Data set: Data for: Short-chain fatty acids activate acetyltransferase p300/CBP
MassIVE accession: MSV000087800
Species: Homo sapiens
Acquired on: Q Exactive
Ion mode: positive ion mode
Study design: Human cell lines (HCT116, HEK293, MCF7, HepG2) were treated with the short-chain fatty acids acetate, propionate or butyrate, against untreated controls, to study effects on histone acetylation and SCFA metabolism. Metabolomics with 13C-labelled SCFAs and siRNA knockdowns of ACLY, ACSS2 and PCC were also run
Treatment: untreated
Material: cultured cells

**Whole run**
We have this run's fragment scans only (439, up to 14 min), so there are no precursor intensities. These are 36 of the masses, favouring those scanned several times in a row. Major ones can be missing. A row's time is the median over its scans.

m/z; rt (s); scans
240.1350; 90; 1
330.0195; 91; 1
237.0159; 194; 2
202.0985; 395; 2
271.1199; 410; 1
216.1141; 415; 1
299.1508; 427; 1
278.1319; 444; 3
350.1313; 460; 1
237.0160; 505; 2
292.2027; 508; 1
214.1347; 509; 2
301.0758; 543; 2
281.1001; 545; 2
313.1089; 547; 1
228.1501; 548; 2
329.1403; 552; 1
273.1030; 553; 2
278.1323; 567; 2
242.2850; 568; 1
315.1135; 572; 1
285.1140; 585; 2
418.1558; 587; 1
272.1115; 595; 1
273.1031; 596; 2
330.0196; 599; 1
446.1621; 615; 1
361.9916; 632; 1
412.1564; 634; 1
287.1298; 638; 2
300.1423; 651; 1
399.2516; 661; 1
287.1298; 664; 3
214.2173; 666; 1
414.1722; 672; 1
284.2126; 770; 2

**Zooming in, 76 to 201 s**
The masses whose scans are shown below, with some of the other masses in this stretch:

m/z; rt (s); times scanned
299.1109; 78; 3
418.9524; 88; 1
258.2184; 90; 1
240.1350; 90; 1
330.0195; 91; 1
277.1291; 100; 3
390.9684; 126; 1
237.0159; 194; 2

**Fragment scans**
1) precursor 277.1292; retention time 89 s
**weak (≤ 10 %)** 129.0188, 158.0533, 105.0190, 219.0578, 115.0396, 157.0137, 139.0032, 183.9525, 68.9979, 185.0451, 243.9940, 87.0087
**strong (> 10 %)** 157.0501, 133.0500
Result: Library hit: Triethyl citrate; C12H20O7; [M+H]+; CCOC(=O)CC(O)(CC(=O)OCC)C(=O)OCC. Belongs to Carboxylic acids and derivatives.
Assigned peaks:
  133.0500 = C5H9O4+
  129.0188 = C5H5O4+
  115.0396 = C5H7O3+
  105.0190 = C3H5O4+
  68.9979 = C3HO2+

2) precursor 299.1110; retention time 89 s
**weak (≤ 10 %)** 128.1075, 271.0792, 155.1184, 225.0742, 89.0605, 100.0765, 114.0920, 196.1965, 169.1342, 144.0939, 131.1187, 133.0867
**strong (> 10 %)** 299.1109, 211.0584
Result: Triethyl citrate, CCOC(=O)CC(O)(CC(=O)OCC)C(=O)OCC or a close isomer (C12H20O7, [M+Na]+). (p = 0.92). Class: Carboxylic acids and derivatives.
Structure candidates for C12H20O7 [M+Na]+, most likely first:
  Triethyl citrate, CCOC(=O)CC(O)(CC(=O)OCC)C(=O)OCC 0.39
  none of these 0.61
Assigned peaks:
  299.1109 = C12H20NaO7+ (precursor)
  271.0792 = C10H16NaO7+ (C2H4 lost)
  225.0742 = C9H14NaO5+ (C3H6O2 lost)
  211.0584 = C8H12NaO5+ (C4H8O2 lost)
  133.0867 = C6H13O3+
  89.0605 = C4H9O2+

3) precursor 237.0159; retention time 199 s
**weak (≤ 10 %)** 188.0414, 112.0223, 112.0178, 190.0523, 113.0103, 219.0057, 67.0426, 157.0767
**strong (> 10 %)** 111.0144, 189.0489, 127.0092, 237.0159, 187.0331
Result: Ion C10H9N2OS2+, likely [M+H]+ of C10H8N2OS2; structure open. (p = 0.83). Class: Pyridines and derivatives.
Structure candidates for C10H8N2OS2 [M+H]+, most likely first:
  2-pyridin-2-ylsulfinylsulfanylpyridine, [O-][S+](Sc1ccccn1)c1ccccn1 0.43
  1-oxido-2-(pyridin-2-yldisulfanyl)pyridin-1-ium, [O-][n+]1ccccc1SSc1ccccn1 0.07
  4-pyridin-4-ylsulfinylsulfanylpyridine, O=S(Sc1ccncc1)c1ccncc1 0.04
  none of these 0.46
Assigned peaks:
  237.0159 = C10H9N2OS2+ (precursor)
  189.0489 = C10H9N2S+ (OS lost)
  187.0331 = C10H7N2S+ (H2OS lost)
  127.0092 = C5H5NOS+•
  112.0223 = C5H6NS+
  111.0144 = C5H5NS+•

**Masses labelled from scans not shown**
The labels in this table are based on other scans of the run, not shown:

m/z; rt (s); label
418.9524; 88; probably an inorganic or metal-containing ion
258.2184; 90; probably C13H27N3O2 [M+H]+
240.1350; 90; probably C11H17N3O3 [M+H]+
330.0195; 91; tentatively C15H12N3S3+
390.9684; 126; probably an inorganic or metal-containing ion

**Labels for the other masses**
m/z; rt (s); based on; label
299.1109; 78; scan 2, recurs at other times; Triethyl citrate or an isomer, C12H20O7 [M+Na]+, usually a lab contaminant (perhaps background, or a peak's tail)
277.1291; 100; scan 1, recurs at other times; putatively Triethyl citrate, C12H20O7 [M+H]+, usually a lab contaminant (perhaps background, or a peak's tail)
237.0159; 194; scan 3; probably C10H8N2OS2 [M+H]+